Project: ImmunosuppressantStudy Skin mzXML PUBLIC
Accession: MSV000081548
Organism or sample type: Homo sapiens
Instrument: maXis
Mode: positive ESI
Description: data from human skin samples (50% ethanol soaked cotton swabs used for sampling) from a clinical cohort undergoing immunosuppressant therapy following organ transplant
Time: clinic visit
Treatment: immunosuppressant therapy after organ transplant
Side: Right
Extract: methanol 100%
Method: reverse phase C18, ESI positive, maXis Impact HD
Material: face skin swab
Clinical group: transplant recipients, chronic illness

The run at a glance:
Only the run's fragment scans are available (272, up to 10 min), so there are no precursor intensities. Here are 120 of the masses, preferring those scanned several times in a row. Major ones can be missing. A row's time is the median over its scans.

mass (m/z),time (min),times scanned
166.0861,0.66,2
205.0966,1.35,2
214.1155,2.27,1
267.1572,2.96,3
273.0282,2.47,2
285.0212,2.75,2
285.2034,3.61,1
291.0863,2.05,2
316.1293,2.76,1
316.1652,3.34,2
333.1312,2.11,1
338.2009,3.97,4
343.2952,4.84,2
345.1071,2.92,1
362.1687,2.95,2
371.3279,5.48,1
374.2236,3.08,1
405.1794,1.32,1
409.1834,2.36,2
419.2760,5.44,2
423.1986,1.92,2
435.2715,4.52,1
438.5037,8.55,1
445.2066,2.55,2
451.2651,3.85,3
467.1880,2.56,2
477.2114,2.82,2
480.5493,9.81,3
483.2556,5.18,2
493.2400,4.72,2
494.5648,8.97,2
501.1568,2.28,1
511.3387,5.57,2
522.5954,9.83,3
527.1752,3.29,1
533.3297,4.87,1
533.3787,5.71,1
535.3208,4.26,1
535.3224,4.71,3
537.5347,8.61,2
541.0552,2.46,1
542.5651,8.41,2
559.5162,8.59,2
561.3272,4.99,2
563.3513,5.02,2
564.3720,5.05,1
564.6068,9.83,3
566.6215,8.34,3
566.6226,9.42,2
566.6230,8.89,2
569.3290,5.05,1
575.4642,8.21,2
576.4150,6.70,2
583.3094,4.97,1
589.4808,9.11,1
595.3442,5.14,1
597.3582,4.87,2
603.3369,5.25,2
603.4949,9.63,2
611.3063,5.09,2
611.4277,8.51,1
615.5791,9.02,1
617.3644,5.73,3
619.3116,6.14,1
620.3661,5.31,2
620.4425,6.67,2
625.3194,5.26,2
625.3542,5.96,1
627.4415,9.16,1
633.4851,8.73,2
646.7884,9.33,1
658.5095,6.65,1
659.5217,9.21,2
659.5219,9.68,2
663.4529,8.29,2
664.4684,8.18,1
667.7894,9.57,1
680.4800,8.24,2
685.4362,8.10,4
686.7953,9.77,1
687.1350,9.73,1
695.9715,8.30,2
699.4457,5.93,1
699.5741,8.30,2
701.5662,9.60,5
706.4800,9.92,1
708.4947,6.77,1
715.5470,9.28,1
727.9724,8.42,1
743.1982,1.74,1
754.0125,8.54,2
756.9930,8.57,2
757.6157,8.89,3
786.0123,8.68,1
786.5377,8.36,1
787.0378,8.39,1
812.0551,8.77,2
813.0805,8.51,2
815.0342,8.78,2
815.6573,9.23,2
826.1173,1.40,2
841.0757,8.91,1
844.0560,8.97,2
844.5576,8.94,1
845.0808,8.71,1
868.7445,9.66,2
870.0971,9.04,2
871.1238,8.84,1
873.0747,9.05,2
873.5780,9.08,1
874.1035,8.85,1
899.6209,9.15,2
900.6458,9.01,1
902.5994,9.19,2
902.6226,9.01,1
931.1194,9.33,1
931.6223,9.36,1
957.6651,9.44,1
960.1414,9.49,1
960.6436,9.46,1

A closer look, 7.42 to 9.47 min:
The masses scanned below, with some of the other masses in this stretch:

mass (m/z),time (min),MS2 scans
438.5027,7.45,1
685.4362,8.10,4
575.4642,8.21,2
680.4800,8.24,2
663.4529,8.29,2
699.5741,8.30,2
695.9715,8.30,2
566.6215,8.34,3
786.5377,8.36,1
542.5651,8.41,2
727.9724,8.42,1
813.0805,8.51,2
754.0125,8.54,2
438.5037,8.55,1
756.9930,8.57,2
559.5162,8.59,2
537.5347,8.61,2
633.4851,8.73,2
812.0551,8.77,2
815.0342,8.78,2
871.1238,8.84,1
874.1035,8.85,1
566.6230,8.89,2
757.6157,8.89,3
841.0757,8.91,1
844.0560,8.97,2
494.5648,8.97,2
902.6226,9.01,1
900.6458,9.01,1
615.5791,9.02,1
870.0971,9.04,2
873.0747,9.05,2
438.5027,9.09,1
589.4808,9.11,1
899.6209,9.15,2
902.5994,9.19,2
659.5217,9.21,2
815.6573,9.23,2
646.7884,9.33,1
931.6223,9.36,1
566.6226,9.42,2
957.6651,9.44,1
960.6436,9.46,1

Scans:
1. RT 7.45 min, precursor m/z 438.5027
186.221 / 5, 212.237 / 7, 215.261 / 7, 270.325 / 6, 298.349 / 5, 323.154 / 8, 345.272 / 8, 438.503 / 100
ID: Best ion formula, uncertain: C30H64N+.

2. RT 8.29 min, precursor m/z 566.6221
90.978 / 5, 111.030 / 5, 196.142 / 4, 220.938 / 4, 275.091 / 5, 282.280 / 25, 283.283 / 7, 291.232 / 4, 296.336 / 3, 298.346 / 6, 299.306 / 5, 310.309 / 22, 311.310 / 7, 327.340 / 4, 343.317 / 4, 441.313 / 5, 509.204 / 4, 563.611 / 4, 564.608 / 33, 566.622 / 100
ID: Formula candidates: C38H80NO+, score 0.46.

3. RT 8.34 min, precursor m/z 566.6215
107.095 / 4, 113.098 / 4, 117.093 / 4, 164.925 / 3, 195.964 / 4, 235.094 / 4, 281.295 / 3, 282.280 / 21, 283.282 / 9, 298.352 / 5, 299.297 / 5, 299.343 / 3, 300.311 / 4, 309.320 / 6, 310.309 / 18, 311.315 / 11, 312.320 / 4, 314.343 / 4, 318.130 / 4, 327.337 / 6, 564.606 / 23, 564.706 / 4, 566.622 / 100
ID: Formula candidates: C38H80NO+, score 0.18.

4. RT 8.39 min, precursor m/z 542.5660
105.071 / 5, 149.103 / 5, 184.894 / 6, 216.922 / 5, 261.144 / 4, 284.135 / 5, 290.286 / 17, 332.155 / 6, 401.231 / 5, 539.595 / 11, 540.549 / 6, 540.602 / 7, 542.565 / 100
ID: Assigned ions: 290.286 C20H36N+, 105.071 C8H9+. Best ion formula, uncertain: C38H72N+.

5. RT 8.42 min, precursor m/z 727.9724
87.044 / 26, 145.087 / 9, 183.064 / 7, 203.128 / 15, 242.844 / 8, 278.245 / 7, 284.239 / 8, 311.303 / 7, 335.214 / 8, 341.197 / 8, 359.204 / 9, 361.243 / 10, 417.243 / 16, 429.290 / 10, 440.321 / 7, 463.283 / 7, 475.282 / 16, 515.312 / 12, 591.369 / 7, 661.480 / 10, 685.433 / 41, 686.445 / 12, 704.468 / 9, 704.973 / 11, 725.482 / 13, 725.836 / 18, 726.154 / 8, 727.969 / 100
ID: Fragments with one fitting formula: 145.087 C7H13O3+, 87.044 C4H7O2+.

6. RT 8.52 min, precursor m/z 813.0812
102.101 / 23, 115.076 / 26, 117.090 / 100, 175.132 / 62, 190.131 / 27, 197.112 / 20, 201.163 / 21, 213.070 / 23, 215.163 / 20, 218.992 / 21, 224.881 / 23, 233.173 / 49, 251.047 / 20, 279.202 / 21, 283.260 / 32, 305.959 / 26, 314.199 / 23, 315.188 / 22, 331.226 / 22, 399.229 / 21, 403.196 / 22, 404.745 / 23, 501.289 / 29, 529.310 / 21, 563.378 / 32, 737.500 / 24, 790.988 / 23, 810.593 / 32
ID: Fragments with one fitting formula: 115.076 C6H11O2+.

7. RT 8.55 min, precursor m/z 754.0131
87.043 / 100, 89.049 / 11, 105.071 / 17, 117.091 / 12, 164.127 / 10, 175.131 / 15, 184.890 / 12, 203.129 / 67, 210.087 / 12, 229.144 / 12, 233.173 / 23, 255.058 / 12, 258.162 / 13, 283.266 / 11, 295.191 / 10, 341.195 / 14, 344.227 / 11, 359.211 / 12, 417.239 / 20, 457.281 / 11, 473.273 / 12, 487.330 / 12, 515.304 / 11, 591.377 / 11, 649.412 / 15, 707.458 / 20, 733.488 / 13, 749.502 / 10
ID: Fragments with one fitting formula: 105.071 C8H9+, 87.043 C4H7O2+.

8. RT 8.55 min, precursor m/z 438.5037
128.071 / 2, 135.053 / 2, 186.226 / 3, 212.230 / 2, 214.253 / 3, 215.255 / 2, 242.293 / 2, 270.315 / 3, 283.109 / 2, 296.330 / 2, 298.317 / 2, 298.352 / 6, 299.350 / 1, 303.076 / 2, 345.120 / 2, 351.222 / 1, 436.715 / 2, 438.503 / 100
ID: Assigned ions: 296.330 C20H42N+, 270.315 C18H40N+, 214.253 C14H32N+. Best ion formula, uncertain: C30H64N+.

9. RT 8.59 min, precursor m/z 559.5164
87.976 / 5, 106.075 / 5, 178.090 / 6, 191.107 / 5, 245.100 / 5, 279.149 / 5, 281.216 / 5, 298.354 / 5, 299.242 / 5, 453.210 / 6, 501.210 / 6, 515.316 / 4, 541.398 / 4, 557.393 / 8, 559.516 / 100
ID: Composition C34H68N2NaO2+; not identified further. Another ion of the same compound would help confirm this.

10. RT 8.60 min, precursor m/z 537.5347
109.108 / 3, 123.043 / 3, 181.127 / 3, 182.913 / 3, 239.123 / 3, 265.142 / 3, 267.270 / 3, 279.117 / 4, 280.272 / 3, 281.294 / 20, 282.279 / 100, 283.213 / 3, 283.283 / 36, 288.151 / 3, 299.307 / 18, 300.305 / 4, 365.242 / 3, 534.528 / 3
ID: Best ion formula, uncertain: C34H69N2O2+. A better scan would help confirm this. Estimated probability 0.70.
Chance of each structure for C34H68N2O2 [M+H]+:
N-[2-(hexadecanoylamino)ethyl]hexadecanamide, CCCCCCCCCCCCCCCC(=O)NCCNC(=O)CCCCCCCCCCCCCCC (25%)
2-hexyl-N-[2-(2-hexyldecanoylamino)ethyl]decanamide, CCCCCCCCC(CCCCCC)C(=O)NCCNC(=O)C(CCCCCC)CCCCCCCC (3%)
not listed (72%)

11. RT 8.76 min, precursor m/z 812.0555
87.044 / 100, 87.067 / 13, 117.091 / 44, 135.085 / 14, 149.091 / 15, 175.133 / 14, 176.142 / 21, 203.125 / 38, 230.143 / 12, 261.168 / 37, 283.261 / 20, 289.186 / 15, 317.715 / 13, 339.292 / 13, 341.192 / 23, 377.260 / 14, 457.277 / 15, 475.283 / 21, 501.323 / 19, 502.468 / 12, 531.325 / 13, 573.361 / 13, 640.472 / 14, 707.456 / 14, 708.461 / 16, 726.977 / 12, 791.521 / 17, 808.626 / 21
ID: Fragments with one fitting formula: 149.091 C5H13N2O3+, 87.044 C4H7O2+.

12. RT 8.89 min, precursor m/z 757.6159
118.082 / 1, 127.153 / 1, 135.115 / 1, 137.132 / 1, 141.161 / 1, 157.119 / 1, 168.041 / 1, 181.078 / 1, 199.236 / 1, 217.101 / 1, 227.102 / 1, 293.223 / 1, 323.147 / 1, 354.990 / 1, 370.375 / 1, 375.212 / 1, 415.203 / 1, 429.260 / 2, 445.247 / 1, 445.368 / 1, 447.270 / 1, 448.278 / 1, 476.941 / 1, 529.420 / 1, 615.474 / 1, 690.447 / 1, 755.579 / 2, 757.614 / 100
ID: Best ion formula, uncertain: C42H86NaO9+. Another ion of the same compound would help confirm this.

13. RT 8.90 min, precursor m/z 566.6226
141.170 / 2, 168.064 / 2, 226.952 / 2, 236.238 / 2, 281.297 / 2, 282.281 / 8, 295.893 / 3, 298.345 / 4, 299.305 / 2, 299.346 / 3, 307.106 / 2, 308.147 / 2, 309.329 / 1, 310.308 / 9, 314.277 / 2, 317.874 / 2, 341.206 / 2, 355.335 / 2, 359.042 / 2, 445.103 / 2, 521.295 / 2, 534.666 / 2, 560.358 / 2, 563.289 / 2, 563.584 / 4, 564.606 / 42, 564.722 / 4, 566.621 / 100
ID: Best ion formula, uncertain: C38H80NO+.

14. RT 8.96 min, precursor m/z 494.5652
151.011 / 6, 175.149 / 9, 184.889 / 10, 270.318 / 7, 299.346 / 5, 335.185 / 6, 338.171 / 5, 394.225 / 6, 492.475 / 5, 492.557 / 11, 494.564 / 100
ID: Best ion formula, uncertain: C34H72N+.

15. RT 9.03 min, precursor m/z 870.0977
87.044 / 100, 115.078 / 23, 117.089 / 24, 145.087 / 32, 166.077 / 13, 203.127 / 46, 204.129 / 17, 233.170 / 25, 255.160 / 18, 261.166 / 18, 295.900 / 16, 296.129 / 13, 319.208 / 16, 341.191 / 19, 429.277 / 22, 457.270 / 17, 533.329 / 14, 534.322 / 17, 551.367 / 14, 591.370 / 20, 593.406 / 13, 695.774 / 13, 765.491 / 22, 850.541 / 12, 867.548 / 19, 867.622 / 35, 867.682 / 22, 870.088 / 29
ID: Fragments with one fitting formula: 145.087 C7H13O3+, 87.044 C4H7O2+.

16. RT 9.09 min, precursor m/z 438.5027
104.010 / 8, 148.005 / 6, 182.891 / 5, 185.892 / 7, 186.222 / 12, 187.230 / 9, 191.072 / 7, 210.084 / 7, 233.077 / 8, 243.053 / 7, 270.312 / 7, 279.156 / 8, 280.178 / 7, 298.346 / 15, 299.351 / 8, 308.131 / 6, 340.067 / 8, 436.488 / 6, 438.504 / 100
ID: Assigned product ions: 298.346 C20H44N+, 186.222 C12H28N+. Best ion formula, uncertain: C30H64N+.

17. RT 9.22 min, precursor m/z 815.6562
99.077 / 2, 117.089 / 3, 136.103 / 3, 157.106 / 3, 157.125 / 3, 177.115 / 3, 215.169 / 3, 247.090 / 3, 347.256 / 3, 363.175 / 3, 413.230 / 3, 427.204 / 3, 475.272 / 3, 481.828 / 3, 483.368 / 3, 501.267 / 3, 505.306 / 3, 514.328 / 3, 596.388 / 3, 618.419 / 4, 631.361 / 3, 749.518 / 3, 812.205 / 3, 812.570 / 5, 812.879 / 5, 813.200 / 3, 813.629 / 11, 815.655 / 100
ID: Best ion formula, uncertain: C45H92NaO10+. Another ion of the same compound would help confirm this.

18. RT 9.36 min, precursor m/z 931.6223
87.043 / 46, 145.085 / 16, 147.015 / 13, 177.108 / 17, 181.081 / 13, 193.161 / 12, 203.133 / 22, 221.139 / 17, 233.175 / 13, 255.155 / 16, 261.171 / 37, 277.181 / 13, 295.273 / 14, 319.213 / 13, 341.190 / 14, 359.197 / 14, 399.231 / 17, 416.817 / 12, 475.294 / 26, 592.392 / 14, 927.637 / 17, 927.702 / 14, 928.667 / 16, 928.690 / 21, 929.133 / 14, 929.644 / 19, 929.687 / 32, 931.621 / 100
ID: Best ion formula, uncertain: C52H87N2O12+.

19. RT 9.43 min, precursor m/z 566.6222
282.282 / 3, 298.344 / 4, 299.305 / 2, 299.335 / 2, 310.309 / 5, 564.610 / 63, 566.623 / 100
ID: Best ion formula, uncertain: C38H80NO+. A better scan would help confirm this.

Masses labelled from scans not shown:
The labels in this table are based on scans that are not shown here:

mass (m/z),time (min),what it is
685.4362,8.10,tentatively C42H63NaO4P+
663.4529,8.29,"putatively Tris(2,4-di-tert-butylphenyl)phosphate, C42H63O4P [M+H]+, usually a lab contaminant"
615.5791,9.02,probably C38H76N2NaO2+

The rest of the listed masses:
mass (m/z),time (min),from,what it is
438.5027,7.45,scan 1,tentatively C30H64N+
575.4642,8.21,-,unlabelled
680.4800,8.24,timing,"probably [M+NH4]+ of the molecule that gives 663.4529 (putatively Tris(2,4-di-tert-butylphenyl)phosphate), usually a lab contaminant"
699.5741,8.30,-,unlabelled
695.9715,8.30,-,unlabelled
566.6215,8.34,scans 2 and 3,unlabelled
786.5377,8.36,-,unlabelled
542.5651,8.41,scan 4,tentatively C38H72N+
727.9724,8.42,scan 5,unlabelled
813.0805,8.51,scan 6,unlabelled
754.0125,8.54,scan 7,unlabelled
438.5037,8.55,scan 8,tentatively C30H64N+
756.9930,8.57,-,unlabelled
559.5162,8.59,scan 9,probably C34H68N2NaO2+
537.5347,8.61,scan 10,tentatively C34H69N2O2+
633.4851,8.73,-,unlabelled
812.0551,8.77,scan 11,unlabelled
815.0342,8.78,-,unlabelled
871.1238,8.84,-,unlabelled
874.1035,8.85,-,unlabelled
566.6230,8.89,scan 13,tentatively C38H80NO+
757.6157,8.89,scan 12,tentatively C42H86NaO9+
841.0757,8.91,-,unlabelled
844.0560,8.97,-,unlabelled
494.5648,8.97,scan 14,tentatively C34H72N+
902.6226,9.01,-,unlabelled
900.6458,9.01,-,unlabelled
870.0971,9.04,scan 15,unlabelled
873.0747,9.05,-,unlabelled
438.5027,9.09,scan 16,tentatively C30H64N+
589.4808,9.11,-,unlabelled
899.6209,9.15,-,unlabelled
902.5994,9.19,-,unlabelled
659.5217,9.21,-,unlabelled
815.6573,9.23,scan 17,tentatively C45H92NaO10+
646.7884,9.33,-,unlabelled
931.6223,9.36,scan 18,tentatively C52H87N2O12+
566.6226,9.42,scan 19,tentatively C38H80NO+
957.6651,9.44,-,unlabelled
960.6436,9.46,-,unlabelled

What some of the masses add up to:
- At 8.29 min, 2 masses probably come from one molecule, putatively Tris(2,4-di-tert-butylphenyl)phosphate (C42H63O4P), usually a lab contaminant: 663.4529 [M+H]+ and 680.4800 [M+NH4]+.